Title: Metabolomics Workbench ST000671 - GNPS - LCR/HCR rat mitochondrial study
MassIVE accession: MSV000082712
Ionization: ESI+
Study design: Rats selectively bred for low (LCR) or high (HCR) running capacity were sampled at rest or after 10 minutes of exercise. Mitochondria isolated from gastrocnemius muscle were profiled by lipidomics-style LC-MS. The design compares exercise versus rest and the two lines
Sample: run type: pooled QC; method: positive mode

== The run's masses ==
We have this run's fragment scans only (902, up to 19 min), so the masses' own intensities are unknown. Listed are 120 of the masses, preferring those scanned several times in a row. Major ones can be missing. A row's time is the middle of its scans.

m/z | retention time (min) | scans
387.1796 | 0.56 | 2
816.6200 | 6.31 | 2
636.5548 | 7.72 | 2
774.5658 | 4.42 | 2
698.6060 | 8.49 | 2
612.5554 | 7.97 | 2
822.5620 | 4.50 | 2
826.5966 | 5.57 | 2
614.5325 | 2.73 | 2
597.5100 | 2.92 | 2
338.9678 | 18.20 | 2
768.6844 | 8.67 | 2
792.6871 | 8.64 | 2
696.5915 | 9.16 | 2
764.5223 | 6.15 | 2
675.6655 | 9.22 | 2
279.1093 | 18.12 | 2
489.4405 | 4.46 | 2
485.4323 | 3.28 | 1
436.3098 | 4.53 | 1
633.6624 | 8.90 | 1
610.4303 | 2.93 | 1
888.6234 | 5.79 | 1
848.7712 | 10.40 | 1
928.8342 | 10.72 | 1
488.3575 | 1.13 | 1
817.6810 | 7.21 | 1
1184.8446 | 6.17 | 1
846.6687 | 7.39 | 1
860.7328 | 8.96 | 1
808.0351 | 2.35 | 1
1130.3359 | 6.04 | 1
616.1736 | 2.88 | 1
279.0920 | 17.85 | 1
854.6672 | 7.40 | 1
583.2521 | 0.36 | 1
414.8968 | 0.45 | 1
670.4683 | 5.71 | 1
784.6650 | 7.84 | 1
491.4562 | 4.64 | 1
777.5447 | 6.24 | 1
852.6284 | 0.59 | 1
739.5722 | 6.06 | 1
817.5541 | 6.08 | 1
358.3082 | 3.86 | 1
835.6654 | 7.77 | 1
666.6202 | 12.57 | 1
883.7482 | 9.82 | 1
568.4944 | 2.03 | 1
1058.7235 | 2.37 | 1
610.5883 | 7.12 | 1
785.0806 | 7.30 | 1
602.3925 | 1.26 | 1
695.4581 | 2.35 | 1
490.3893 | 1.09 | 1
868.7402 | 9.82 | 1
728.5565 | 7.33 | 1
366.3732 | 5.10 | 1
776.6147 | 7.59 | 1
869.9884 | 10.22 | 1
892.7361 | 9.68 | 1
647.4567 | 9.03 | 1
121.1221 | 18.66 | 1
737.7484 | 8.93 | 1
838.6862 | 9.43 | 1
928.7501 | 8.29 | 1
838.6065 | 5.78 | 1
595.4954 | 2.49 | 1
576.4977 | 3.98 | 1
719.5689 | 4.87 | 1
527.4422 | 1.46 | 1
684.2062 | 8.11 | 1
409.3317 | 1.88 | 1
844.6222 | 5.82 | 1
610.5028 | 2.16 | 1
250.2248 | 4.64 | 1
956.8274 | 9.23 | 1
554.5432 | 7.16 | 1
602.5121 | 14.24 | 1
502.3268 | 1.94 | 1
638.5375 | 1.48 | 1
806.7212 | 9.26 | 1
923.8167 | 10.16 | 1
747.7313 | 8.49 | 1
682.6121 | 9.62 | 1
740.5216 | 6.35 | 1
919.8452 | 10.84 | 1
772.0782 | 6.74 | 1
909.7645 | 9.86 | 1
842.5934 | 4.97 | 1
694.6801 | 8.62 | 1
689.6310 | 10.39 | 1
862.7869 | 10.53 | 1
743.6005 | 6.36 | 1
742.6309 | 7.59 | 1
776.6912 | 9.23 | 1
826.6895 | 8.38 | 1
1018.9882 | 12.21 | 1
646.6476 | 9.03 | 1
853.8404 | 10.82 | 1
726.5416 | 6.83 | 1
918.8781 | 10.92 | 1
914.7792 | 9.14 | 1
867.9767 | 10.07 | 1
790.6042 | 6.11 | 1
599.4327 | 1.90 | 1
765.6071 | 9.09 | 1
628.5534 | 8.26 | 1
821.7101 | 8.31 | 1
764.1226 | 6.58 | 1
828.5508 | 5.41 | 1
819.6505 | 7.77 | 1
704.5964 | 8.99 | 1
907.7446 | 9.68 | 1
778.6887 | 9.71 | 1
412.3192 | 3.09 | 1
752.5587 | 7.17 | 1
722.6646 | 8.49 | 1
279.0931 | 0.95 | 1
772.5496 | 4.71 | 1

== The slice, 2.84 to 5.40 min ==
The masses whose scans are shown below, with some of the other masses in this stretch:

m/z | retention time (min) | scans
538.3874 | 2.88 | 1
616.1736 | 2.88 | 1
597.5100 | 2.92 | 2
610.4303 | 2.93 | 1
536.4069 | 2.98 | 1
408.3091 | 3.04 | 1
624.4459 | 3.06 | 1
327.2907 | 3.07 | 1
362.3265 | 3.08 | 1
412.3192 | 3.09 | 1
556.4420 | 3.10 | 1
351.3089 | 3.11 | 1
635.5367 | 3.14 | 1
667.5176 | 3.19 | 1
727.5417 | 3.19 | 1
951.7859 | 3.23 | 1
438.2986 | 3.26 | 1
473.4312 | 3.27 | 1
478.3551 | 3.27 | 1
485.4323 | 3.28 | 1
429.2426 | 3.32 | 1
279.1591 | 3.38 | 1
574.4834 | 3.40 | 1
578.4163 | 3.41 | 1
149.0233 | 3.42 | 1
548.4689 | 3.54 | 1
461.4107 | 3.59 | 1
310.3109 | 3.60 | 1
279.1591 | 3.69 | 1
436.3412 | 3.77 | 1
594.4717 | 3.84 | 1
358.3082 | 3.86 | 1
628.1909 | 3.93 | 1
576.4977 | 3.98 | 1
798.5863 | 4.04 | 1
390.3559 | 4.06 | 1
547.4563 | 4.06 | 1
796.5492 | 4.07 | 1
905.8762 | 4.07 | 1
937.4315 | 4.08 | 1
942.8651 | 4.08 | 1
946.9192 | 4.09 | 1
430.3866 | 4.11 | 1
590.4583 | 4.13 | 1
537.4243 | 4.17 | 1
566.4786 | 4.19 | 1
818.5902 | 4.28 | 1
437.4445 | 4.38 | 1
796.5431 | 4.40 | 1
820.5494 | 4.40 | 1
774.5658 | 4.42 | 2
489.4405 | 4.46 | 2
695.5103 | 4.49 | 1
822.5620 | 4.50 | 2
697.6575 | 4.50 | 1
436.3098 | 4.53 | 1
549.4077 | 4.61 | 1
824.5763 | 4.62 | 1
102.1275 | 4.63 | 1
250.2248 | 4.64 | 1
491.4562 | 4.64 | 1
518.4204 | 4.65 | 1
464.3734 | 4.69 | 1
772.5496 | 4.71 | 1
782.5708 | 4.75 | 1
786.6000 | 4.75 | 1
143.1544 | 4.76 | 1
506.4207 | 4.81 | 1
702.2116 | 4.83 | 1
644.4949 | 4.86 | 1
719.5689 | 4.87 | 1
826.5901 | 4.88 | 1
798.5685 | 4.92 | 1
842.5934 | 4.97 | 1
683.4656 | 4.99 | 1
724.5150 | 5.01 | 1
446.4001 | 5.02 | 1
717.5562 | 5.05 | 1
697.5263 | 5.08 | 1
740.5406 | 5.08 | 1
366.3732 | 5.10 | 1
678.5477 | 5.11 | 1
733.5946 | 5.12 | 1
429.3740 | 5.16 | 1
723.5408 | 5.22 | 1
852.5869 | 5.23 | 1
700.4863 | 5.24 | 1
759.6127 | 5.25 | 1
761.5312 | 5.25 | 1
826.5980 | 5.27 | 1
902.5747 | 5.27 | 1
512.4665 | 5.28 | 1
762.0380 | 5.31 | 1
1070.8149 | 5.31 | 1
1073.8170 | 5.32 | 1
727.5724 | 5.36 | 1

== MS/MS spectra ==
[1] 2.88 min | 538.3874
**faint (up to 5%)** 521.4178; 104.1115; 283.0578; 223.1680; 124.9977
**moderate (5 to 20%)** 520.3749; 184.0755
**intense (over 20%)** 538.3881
A weak lead: LPC 19:0, C27H56NO7P, [M+H]+. Confidence 0.67.
Assigned peaks:
- 184.0755 C12H10NO+
- 520.3749 C27H55NO6P+ (loss of H2O)
- 538.3881 precursor

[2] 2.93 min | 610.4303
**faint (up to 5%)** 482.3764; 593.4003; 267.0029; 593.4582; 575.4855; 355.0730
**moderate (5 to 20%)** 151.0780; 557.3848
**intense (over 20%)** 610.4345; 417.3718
C34H60NO8+; most likely C34H56O8 as [M+NH4]+. No structure assigned. Confidence 0.98.
Assigned peaks:
- 417.3718 C28H49O2+
- 557.3848 C34H53O6+ (loss of 2 H2O + NH3)
- 610.4345 precursor
Candidates for C34H56O8 [M+NH4]+, with the chance of each:
- Cc1c(OC2OC(C(=O)O)C(O)C(O)C2O)cc2c(c1C)OC(C)(CCCC(C)CCCC(C)CCCC(C)C)CC2 (in silico): 0.19
- other: 0.81

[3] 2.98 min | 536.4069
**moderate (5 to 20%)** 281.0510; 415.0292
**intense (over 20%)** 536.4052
Reads as siloxane background ion. Confidence 0.95.

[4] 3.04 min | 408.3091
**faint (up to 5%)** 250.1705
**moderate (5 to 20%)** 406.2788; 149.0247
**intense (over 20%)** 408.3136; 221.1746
Tentative composition C24H42NO4+.

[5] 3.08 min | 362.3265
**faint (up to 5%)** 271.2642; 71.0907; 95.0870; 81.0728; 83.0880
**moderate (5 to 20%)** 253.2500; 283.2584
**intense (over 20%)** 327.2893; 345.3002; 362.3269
Probably MG 17:0, C20H40O4, as [M+NH4]+. Confidence 0.82.
Assigned peaks:
- 271.2642 C17H35O2+ (loss of C3H9NO2)
- 327.2893 C20H39O3+ (loss of H2O + NH3)
- 345.3002 C20H41O4+ (loss of NH3)
- 362.3269 precursor

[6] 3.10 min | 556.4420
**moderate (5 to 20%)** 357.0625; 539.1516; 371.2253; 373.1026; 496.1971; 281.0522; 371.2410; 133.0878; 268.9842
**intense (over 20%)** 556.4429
Tentative composition C28H62NO9+.

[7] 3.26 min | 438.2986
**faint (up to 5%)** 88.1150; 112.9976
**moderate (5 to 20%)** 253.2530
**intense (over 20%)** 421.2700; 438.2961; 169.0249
Formula candidates: C23H40N3O5+ 0.25.

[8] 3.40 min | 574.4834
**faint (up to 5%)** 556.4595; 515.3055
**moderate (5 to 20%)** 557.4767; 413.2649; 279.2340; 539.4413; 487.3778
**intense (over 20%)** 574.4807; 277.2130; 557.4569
Composition C36H64NO4+; not identified further. This scan alone may not settle the call.

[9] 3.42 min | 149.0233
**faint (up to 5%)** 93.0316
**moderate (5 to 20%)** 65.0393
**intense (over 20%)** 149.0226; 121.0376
Composition C8H5O3+; not identified further.

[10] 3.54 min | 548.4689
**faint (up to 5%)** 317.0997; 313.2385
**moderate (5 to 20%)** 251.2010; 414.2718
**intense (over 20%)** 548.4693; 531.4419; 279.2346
Tentative composition C34H62NO4+. Confidence 0.59.
Assigned peaks:
- 251.2010 C16H27O2+
- 313.2385 C18H33O4+
- 531.4419 C34H59O4+ (loss of NH3)
- 548.4693 precursor
Candidates for C34H58O4 [M+NH4]+, with the chance of each:
- CCC=CCC=CCC=CCCCCCCCC(=O)OC(C=CCCCCCC)CCCCCCC(=O)O: 0.06
- CCCC=CCC=CCCCCCCCC(=O)OC(C=CCC=CCCCCC)CCCCCCC(=O)O: 0.04
- other: 0.90

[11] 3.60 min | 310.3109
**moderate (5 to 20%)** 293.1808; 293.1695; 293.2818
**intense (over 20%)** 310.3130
Tentative composition C20H40NO+. This spectrum alone may not be enough to confirm it.

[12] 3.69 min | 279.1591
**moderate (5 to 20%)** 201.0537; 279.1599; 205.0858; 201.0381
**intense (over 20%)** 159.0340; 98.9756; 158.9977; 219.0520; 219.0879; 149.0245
Probably not a sample metabolite as such: calcium adduct ion, CaC10H27N2O4+. Confidence 0.73.

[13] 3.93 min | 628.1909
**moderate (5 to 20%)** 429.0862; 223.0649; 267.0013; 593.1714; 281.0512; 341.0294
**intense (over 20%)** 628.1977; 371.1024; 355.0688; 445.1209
No annotation.

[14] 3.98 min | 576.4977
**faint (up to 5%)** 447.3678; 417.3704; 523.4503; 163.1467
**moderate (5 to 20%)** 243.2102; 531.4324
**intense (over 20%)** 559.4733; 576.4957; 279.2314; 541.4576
C36H66NO4+; most likely C36H62O4 as [M+NH4]+. No structure assigned. Confidence 0.97. Class: Fatty Acyls.
Assigned peaks:
- 243.2102 C18H27+
- 279.2314 C18H31O2+
- 559.4733 C36H63O4+ (loss of NH3)
- 576.4957 precursor

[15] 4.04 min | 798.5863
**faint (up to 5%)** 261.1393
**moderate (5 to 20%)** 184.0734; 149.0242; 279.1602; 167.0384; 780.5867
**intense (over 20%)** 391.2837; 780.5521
Tentative composition C48H80NO8+. This ion alone may not settle the call. Confidence 0.64.
Assigned peaks:
- 149.0242 C8H5O3+
- 279.1602 C16H23O4+
- 391.2837 C24H39O4+
- 780.5521 C48H76O8+•

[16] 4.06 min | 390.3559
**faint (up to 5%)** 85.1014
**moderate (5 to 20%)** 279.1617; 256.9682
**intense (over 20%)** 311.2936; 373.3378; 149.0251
Tentative composition C22H48NO4+. This scan alone may not settle the call.

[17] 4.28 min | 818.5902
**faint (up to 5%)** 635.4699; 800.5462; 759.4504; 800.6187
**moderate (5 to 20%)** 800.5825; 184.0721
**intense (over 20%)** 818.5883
C44H85NO10P+; most likely C44H84NO10P as [M+H]+. No structure assigned. This scan alone may not settle the call. Confidence 0.75.
Assigned peaks:
- 800.5825 C44H83NO9P+ (loss of H2O)
- 818.5883 precursor

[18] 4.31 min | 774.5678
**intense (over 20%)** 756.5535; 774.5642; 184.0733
Probably PC 34:2;O, C42H80NO9P, as [M+H]+. Confidence 0.75.
Assigned peaks:
- 184.0733 C5H15NO4P+
- 756.5535 C42H79NO8P+ (loss of H2O)
- 774.5642 precursor

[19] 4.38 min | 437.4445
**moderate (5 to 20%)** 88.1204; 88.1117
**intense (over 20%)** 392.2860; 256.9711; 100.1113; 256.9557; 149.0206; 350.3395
Tentative composition C28H57N2O+. This scan alone may not settle the call.

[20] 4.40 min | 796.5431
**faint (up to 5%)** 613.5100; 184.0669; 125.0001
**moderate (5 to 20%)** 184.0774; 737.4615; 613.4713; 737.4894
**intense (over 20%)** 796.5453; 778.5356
Appears at about the same time as scan 18, and the two masses fit one molecule, C42H80NO9P, as [M+H]+ there and [M+Na]+ here. Going by this scan only: Tentative composition C44H79NO9P+. Confidence 0.58.
Assigned peaks:
- 778.5356 C44H77NO8P+ (loss of H2O)
- 796.5453 precursor

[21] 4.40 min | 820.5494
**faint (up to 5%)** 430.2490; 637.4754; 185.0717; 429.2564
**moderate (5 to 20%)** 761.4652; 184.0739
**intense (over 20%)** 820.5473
Tentative composition C44H80NNaO9P+. This ion alone may not settle the call. Confidence 0.54.

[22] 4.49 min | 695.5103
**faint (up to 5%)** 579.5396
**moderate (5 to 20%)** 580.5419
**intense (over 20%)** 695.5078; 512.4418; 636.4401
Lipid SM 32:2;O2 (C37H73N2O6P, [M+Na]+); chains and positions are not fixed. Confidence 0.96.
Assigned peaks:
- 636.4401 C34H64NNaO6P+ (loss of C3H9N)
- 695.5078 precursor

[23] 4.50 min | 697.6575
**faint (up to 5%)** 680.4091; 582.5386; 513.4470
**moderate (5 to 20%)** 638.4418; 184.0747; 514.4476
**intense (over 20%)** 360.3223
Tentative composition C44H86N2NaO2+. Confidence 0.89.
Assigned peaks:
- 360.3223 C22H43NNaO+

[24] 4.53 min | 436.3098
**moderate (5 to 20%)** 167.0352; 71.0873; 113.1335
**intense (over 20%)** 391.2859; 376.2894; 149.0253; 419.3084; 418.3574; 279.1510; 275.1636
Mass differences fit C2H4O2 to 376.2894. Small ions: 113.1335 C8H17+. Formula candidates: C22H46NO5S+ 0.25.

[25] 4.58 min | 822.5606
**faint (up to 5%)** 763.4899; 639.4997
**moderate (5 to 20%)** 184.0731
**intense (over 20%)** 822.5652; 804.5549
Probably PC 38:6;O, C46H80NO9P, as [M+H]+. Confidence 0.83.
Assigned peaks:
- 184.0731 C5H15NO4P+
- 763.4899 C43H72O9P+ (loss of C3H9N)
- 804.5549 C46H79NO8P+ (loss of H2O)
- 822.5652 precursor

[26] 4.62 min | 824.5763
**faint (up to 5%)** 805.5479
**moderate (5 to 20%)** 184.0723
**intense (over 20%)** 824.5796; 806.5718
A weak lead: PC 38:5;O, C46H82NO9P, [M+H]+. This scan alone may not settle the call. Confidence 0.64.
Assigned peaks:
- 806.5718 C46H81NO8P+ (loss of H2O)
- 824.5796 precursor

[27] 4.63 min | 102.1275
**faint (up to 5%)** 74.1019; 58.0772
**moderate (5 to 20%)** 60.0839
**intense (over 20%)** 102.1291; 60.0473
Tentative composition C6H16N+. May be an in-source fragment.

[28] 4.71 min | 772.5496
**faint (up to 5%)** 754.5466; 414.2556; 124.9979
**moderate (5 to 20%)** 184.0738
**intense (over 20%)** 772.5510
Probably PC 34:3;O, C42H78NO9P, as [M+H]+. Confidence 0.82.
Assigned peaks:
- 184.0738 C5H15NO4P+
- 772.5510 precursor

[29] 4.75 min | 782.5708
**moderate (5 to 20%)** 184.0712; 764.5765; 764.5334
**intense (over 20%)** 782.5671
Tentative composition C44H81NO8P+.

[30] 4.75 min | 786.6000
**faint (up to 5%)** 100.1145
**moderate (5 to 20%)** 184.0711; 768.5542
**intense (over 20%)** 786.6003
Composition C44H85NO8P+; not identified further.

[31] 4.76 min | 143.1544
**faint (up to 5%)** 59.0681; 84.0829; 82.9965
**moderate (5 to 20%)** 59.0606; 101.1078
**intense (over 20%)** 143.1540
C8H19N2+; most likely C8H18N2 as [M+H]+. No structure assigned. Confidence 0.84.
Assigned peaks:
- 59.0606 C2H7N2+ (loss of C6H12)
- 101.1078 C5H13N2+ (loss of C3H6)
- 143.1540 precursor

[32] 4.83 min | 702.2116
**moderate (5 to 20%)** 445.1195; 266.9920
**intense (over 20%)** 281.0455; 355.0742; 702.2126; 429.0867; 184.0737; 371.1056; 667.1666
Reads as siloxane background ion. Confidence 0.95.

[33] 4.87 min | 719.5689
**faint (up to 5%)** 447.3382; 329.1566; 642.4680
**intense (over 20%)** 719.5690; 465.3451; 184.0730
C39H80N2O7P+; most likely C39H79N2O7P as [M+H]+. No structure assigned. Confidence 0.90.
Assigned peaks:
- 184.0730 C5H15NO4P+
- 447.3382 C23H48N2O4P+
- 465.3451 C23H50N2O5P+
- 719.5690 precursor

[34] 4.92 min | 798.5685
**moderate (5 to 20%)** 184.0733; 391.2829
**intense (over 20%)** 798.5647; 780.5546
C44H81NO9P+; most likely C44H80NO9P as [M+H]+. No structure assigned. Confidence 0.91.
Assigned peaks:
- 184.0733 C5H15NO4P+
- 391.2829 C24H39O4+
- 780.5546 C44H79NO8P+ (loss of H2O)
- 798.5647 precursor

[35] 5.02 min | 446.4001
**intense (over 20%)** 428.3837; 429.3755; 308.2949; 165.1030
Tentative composition C29H52NO2+.

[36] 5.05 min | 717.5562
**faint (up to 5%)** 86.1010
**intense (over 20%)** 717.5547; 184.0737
C39H78N2O7P+; most likely C39H77N2O7P as [M+H]+. No structure assigned. Confidence 0.89.
Assigned peaks:
- 184.0737 C5H15NO4P+
- 717.5547 precursor

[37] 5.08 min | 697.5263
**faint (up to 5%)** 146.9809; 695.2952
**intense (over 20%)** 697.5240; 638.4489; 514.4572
Lipid SM 32:1;O2 (C37H75N2O6P, [M+Na]+); chains and positions are not fixed. Confidence 0.96.
Assigned peaks:
- 638.4489 C34H66NNaO6P+ (loss of C3H9N)
- 697.5240 precursor

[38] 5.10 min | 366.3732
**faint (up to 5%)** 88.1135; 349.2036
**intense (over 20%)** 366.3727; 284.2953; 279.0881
[M+H]+ of C24H47NO; a weak lead is N-cyclohexyloctadecanamide, CCCCCCCCCCCCCCCCCC(=O)NC1CCCCC1 or something close to it. Confidence 0.51.
Assigned peaks:
- 284.2953 C18H38NO+ (loss of C6H10)
- 366.3727 precursor

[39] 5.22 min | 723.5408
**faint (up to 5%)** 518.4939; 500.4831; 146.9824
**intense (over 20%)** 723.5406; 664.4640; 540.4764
Composition C39H77N2NaO6P+; not identified further.

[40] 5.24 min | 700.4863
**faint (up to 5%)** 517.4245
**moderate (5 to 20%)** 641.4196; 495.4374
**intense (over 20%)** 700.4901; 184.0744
Tentative composition C36H72NNaO8P+. Confidence 0.52.
Assigned peaks:
- 495.4374 C29H60NaO4+
- 641.4196 C33H63NaO8P+ (loss of C3H9N)
- 700.4901 precursor

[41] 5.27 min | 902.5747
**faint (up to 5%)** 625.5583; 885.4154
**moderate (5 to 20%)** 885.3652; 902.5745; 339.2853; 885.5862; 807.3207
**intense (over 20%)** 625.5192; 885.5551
Lipid: PI 38:5 (C47H81O13P, [M+NH4]+).
Assigned peaks:
- 885.5551 C47H82O13P+ (loss of NH3)
- 902.5745 precursor

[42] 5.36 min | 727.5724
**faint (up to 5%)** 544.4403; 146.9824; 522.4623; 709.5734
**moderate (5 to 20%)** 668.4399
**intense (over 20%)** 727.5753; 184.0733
C41H80N2O6P+; most likely C41H79N2O6P as [M+H]+. No structure assigned. Confidence 0.81.
Assigned peaks:
- 184.0733 C5H15NO4P+
- 727.5753 precursor

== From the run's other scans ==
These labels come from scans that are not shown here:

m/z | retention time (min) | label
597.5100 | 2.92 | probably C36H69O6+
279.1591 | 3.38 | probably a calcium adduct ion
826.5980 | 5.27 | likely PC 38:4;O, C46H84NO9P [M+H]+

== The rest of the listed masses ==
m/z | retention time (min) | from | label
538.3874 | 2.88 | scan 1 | tentatively LPC 19:0, C27H56NO7P [M+H]+
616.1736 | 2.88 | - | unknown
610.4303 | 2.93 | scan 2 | probably C34H56O8 [M+NH4]+
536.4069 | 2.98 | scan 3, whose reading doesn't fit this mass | unknown
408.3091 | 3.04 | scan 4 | tentatively C24H42NO4+
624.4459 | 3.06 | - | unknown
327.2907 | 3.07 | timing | probably [M+H-H2O]+ of the molecule that gives 362.3265 (likely MG 17:0)
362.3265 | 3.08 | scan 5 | likely MG 17:0, C20H40O4 [M+NH4]+
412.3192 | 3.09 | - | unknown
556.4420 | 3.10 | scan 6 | tentatively C28H62NO9+
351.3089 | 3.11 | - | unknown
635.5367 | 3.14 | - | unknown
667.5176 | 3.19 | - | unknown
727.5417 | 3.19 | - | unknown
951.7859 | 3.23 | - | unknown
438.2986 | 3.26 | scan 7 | unknown
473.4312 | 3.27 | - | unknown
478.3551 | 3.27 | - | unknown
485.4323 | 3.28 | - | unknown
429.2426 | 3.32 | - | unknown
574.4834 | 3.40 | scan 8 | probably C36H64NO4+
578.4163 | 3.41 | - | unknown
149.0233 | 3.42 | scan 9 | probably C8H5O3+
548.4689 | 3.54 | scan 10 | tentatively C34H62NO4+
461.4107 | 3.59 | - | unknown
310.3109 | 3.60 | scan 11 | tentatively C20H40NO+
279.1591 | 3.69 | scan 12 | probably a calcium adduct ion
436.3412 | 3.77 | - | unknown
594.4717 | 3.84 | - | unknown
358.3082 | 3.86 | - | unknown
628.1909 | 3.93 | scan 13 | unknown
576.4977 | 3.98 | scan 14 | probably C36H62O4 [M+NH4]+
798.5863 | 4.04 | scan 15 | tentatively C48H80NO8+
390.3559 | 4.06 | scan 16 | tentatively C22H48NO4+
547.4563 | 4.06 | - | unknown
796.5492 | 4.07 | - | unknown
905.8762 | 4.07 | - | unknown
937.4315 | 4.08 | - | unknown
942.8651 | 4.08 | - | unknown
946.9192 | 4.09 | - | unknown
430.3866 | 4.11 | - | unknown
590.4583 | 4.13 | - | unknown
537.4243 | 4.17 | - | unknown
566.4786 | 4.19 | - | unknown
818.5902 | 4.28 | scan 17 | probably C44H84NO10P [M+H]+
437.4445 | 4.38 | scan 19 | tentatively C28H57N2O+
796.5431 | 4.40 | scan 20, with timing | tentatively C44H79NO9P+, though it may just be [M+Na]+ of the molecule that gives 774.5658 (likely PC 34:2;O)
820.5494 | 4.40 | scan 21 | tentatively C44H80NNaO9P+
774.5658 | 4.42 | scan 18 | likely PC 34:2;O, C42H80NO9P [M+H]+
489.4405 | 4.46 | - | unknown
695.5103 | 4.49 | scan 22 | SM 32:2;O2, C37H73N2O6P [M+Na]+
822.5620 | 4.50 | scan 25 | likely PC 38:6;O, C46H80NO9P [M+H]+
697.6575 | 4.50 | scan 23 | tentatively C44H86N2NaO2+
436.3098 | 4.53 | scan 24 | unknown
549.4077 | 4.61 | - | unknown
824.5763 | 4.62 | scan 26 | tentatively PC 38:5;O, C46H82NO9P [M+H]+
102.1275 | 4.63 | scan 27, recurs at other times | tentatively C6H16N+ (perhaps background, or a peak's tail)
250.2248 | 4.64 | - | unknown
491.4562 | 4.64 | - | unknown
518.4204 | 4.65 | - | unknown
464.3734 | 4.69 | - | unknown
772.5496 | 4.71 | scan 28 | likely PC 34:3;O, C42H78NO9P [M+H]+
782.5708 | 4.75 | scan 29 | tentatively C44H81NO8P+
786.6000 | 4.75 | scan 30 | probably C44H85NO8P+
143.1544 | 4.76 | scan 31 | probably C8H18N2 [M+H]+
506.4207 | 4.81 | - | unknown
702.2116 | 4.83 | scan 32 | probably a siloxane background ion
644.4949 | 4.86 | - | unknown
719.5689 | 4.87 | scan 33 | probably C39H79N2O7P [M+H]+
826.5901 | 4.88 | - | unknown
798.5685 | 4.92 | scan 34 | probably C44H80NO9P [M+H]+
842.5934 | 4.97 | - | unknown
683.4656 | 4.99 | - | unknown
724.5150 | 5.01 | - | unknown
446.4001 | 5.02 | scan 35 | tentatively C29H52NO2+
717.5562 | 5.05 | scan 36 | probably C39H77N2O7P [M+H]+
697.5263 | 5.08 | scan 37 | SM 32:1;O2, C37H75N2O6P [M+Na]+
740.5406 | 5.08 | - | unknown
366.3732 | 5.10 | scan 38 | tentatively N-cyclohexyloctadecanamide or an isomer, C24H47NO [M+H]+, usually a lab contaminant
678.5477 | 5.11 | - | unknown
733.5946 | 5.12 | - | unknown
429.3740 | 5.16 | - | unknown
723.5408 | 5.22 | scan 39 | probably C39H77N2NaO6P+
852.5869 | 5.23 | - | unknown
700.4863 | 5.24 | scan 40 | tentatively C36H72NNaO8P+
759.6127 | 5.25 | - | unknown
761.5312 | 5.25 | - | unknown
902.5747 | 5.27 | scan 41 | PI 38:5, C47H81O13P [M+NH4]+
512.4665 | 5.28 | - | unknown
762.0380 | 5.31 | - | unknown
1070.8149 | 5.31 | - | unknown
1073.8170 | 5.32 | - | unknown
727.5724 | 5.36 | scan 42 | probably C41H79N2O6P [M+H]+

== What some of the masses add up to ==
- At 3.08 min, 2 masses probably come from one molecule, likely MG 17:0 (C20H40O4): 362.3265 [M+NH4]+ and 327.2907 [M+H-H2O]+.